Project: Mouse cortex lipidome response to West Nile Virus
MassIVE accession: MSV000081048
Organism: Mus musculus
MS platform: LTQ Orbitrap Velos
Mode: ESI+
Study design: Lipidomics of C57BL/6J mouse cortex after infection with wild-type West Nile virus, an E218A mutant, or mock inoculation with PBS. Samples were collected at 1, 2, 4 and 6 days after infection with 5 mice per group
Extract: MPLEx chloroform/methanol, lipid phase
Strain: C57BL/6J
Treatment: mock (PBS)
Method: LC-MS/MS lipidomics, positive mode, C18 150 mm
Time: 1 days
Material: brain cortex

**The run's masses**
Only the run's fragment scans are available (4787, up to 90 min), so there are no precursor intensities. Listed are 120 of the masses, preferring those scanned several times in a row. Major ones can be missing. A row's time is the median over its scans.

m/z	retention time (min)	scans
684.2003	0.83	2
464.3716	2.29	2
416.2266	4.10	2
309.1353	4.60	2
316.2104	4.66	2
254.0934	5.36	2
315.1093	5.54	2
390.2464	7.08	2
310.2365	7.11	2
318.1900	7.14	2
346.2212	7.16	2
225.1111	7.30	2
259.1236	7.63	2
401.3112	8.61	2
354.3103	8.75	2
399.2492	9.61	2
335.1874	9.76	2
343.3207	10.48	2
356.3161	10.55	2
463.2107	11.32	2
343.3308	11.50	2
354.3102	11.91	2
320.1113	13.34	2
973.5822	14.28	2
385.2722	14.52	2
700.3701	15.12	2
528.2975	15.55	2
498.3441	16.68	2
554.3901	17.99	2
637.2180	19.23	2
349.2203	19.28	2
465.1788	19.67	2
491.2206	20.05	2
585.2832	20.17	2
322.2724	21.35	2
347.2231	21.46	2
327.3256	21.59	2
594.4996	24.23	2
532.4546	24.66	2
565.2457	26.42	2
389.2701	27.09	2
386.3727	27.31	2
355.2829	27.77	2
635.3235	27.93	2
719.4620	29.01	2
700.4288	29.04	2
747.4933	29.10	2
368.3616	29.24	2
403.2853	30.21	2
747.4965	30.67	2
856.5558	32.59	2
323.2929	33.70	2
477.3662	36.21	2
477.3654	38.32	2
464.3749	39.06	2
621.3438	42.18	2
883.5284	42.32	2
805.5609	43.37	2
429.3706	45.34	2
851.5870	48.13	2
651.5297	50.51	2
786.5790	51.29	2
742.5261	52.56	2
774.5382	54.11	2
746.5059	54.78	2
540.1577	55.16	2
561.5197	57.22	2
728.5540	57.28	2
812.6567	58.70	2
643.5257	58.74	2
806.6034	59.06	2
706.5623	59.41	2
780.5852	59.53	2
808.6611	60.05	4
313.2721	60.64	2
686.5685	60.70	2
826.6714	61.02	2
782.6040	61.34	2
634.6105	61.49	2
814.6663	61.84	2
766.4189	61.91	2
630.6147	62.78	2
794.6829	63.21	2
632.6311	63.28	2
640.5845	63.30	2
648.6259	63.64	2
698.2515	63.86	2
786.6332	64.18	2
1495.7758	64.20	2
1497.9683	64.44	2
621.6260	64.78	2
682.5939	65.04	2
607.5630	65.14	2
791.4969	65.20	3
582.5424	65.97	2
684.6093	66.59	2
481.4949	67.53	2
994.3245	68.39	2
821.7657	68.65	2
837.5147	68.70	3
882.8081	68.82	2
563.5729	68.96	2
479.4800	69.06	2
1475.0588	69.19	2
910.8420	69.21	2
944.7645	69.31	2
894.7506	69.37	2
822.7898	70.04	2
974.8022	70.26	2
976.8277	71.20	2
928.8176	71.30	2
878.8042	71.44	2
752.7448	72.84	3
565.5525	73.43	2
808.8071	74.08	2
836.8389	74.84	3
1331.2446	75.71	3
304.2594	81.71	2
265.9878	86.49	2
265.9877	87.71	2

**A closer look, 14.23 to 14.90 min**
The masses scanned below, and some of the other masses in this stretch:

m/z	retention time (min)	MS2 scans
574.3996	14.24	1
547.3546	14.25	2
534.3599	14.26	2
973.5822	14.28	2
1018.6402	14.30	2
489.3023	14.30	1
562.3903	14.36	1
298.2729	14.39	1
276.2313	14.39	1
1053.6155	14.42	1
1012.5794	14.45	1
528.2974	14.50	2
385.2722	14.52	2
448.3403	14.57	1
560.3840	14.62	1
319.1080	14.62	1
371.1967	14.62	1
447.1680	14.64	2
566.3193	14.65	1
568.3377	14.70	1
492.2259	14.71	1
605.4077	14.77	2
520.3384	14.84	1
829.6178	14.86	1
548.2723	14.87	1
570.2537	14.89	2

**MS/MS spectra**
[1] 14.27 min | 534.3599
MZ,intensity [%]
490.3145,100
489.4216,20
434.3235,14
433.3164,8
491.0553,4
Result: Ranked ion formulas (unconfirmed): C27H52NO9+, score 0.22.

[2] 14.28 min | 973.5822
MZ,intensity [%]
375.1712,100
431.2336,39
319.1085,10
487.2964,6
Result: Best ion formula, uncertain: C58H87O8P2+.
Assigned peaks:
- 319.1085: C17H20O4P+
- 375.1712: C21H28O4P+

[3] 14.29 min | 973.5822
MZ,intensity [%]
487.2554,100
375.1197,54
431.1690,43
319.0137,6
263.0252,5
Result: Best ion formula, uncertain: C58H87O8P2+. A better scan would help confirm this.

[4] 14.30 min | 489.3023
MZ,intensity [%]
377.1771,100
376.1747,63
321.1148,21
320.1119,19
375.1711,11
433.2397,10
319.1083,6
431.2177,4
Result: Best ion formula, uncertain: C29H44O4P+. The selected precursor is its M+2 isotope peak.

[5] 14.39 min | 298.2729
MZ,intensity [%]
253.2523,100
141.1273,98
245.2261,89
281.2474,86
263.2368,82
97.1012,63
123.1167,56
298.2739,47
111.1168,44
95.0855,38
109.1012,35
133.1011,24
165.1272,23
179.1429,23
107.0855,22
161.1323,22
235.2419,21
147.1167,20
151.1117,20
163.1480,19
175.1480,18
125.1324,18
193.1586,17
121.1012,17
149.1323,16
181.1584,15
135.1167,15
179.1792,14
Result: Ion formula C18H36NO2+; adduct and structure open.
Assigned peaks:
- 95.0855: C7H11+
- 97.1012: C7H13+
- 107.0855: C8H11+
- 109.1012: C8H13+ (loss of C10H23NO2)
- 111.1168: C8H15+ (loss of C10H21NO2)
- 121.1012: C9H13+
- 123.1167: C9H15+ (loss of C9H21NO2)
- 125.1324: C9H17+ (loss of C9H19NO2)
- 133.1011: C10H13+
- 135.1167: C10H15+
- 141.1273: C9H17O+ (loss of C9H19NO)
- 147.1167: C11H15+
- 149.1323: C11H17+
- 151.1117: C10H15O+
- 161.1323: C12H17+
- 163.1480: C12H19+
- 179.1792: C13H23+ (loss of C5H13NO2)
- 181.1584: C12H21O+ (loss of C6H15NO)
- 235.2419: C17H31+ (loss of CH5NO2)
- 245.2261: C18H29+ (loss of 2 H2O + NH3)
- 253.2523: C17H33O+ (loss of CH3NO)
- 263.2368: C18H31O+ (loss of H2O + NH3)
- 281.2474: C18H33O2+ (loss of NH3)
- 298.2739: C18H36NO2+ precursor

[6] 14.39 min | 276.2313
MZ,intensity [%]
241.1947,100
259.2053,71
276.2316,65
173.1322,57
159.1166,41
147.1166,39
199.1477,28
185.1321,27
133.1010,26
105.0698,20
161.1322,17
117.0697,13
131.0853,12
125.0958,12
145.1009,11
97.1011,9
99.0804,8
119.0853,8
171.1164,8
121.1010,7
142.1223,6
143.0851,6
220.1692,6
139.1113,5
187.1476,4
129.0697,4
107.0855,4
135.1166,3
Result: Ion formula C18H30NO+; adduct and structure open.
Assigned peaks:
- 97.1011: C7H13+ (loss of C11H17NO)
- 99.0804: C6H11O+ (loss of C12H19N)
- 105.0698: C8H9+ (loss of C10H21NO)
- 117.0697: C9H9+ (loss of C9H21NO)
- 119.0853: C9H11+ (loss of C9H19NO)
- 121.1010: C9H13+ (loss of C9H17NO)
- 125.0958: C8H13O+ (loss of C10H17N)
- 131.0853: C10H11+ (loss of C8H19NO)
- 133.1010: C10H13+ (loss of C8H17NO)
- 139.1113: C9H15O+ (loss of C9H15N)
- 142.1223: C8H16NO+ (loss of C10H14)
- 143.0851: C11H11+
- 145.1009: C11H13+ (loss of C7H17NO)
- 147.1166: C11H15+ (loss of C7H15NO)
- 159.1166: C12H15+ (loss of C6H15NO)
- 161.1322: C12H17+ (loss of C6H13NO)
- 173.1322: C13H17+ (loss of C5H13NO)
- 187.1476: C14H19+ (loss of C4H11NO)
- 199.1477: C15H19+
- 220.1692: C14H22NO+ (loss of C4H8)
- 241.1947: C18H25+ (loss of H2O + NH3)
- 259.2053: C18H27O+ (loss of NH3)
- 276.2316: C18H30NO+ precursor

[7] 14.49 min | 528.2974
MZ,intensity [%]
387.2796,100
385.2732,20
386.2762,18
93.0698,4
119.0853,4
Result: Best ion formula, uncertain: C27H45NO7P+. The selected precursor is its M+2 isotope peak.

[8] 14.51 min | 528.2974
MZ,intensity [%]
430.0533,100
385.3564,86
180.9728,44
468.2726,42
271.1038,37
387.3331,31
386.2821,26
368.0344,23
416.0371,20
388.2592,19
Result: Best ion formula, uncertain: C27H45NO7P+. The selected precursor is its M+2 isotope peak.

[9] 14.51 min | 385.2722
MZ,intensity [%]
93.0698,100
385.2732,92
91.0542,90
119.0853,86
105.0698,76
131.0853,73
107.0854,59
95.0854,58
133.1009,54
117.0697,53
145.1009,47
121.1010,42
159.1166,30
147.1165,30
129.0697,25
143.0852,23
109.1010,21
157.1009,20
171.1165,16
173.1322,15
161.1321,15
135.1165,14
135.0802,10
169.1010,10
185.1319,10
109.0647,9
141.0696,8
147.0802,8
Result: Ion formula C25H37O3+; adduct and structure open.
Assigned peaks:
- 91.0542: C7H7+
- 93.0698: C7H9+
- 95.0854: C7H11+
- 105.0698: C8H9+
- 107.0854: C8H11+
- 109.0647: C7H9O+
- 109.1010: C8H13+
- 117.0697: C9H9+
- 119.0853: C9H11+
- 121.1010: C9H13+
- 129.0697: C10H9+
- 131.0853: C10H11+
- 133.1009: C10H13+
- 135.0802: C9H11O+
- 135.1165: C10H15+
- 141.0696: C11H9+
- 143.0852: C11H11+
- 145.1009: C11H13+
- 147.0802: C10H11O+
- 147.1165: C11H15+
- 157.1009: C12H13+
- 159.1166: C12H15+
- 161.1321: C12H17+
- 169.1010: C13H13+
- 171.1165: C13H15+
- 173.1322: C13H17+
- 185.1319: C14H17+
- 385.2732: C25H37O3+ precursor

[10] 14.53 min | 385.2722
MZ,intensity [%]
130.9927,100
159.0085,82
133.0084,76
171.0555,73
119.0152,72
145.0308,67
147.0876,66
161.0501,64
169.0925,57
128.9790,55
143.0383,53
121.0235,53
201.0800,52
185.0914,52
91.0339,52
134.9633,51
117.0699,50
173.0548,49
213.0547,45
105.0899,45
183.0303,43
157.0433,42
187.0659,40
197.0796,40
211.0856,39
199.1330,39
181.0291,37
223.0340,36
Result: Ion formula C25H37O3+; adduct and structure open. A better scan would help confirm this. Much of the strong signal is not assigned to this ion.

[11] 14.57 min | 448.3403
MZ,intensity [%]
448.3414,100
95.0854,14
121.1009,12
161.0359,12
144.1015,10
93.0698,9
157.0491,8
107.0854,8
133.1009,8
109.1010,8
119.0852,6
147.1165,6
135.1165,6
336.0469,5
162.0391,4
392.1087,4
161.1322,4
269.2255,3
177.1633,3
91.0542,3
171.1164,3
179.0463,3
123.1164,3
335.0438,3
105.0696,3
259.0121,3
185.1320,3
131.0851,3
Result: Ion formula C27H46NO4+; adduct and structure open.
Assigned peaks:
- 91.0542: C7H7+
- 93.0698: C7H9+
- 95.0854: C7H11+
- 105.0696: C8H9+
- 107.0854: C8H11+
- 109.1010: C8H13+
- 119.0852: C9H11+
- 121.1009: C9H13+
- 123.1164: C9H15+
- 131.0851: C10H11+
- 133.1009: C10H13+
- 135.1165: C10H15+
- 144.1015: C7H14NO2+
- 147.1165: C11H15+
- 157.0491: C7H9O4+
- 161.1322: C12H17+
- 171.1164: C13H15+
- 177.1633: C13H21+
- 185.1320: C14H17+
- 269.2255: C20H29+ (loss of C7H17NO4)
- 448.3414: C27H46NO4+ precursor

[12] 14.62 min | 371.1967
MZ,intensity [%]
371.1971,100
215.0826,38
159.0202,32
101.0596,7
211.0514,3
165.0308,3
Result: Reads as metal adduct ion.

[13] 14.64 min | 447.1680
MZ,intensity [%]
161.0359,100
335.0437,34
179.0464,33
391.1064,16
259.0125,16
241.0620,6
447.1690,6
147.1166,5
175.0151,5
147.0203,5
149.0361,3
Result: Losses from the precursor: C4H8 to 391.1064. Fragments with one fitting formula: 147.1166 C11H15+.

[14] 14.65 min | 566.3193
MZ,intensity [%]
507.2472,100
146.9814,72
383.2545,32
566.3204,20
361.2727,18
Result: Likely the lipid LPC 20:4 (C28H50NO7P, [M+Na]+).
Assigned peaks:
- 146.9814: C2H5NaO4P+
- 507.2472: C25H41NaO7P+ (loss of C3H9N)
- 566.3204: C28H50NNaO7P+ precursor

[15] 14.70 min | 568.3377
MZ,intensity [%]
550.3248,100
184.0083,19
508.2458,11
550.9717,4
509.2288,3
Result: Ion formula C30H51NO7P+; adduct and structure open. A better scan would help confirm this.

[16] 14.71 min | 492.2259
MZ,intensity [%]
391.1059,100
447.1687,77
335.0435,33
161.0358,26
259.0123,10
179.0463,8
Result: Losses from the precursor: C2H7N to 447.1687. Ranked ion formulas (unconfirmed): C22H40NO7P2+, score 0.29.

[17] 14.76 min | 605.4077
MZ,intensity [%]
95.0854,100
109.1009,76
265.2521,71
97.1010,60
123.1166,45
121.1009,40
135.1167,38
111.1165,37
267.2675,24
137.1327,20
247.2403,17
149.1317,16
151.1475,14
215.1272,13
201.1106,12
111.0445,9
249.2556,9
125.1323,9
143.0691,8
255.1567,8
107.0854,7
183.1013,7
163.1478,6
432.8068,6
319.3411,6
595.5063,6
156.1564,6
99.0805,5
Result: Fragments with one fitting formula: 163.1478 C12H19+, 151.1475 C11H19+, 149.1317 C11H17+, 137.1327 C10H17+, 135.1167 C10H15+, 125.1323 C9H17+, 123.1166 C9H15+, 121.1009 C9H13+, 111.1165 C8H15+, 111.0445 C6H7O2+, 109.1009 C8H13+, 107.0854 C8H11+, 99.0805 C6H11O+, 97.1010 C7H13+, 95.0854 C7H11+.

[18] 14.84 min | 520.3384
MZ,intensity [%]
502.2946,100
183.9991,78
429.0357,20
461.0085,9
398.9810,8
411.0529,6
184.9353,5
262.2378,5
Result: Best ion formula, uncertain: C26H51NO7P+. A better scan would help confirm this.

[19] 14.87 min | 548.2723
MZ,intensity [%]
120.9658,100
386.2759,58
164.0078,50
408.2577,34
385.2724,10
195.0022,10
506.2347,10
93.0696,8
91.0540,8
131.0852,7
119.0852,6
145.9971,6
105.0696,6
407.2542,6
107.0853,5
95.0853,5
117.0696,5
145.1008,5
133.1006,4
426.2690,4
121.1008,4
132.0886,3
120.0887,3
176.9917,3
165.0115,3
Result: Ion formula C27H44NNaO7P+; adduct and structure open.

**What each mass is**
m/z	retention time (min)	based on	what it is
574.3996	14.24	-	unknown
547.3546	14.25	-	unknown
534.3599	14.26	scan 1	unknown
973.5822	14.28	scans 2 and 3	tentatively C58H87O8P2+
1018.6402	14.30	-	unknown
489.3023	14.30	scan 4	perhaps an isotope peak of C29H44O4P+
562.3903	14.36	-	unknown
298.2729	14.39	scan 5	C18H36NO2+
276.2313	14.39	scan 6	C18H30NO+
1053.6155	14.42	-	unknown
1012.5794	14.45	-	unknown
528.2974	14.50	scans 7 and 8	perhaps an isotope peak of C27H45NO7P+
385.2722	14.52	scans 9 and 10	C25H37O3+
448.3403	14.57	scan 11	C27H46NO4+
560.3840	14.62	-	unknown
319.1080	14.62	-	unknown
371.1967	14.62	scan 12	probably a metal adduct ion
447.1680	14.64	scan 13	unknown
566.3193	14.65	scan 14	likely LPC 20:4, C28H50NO7P [M+Na]+
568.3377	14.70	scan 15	probably C30H51NO7P+
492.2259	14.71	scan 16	unknown
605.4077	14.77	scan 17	unknown
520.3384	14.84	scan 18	tentatively C26H51NO7P+
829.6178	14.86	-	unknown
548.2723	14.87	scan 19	probably C27H44NNaO7P+
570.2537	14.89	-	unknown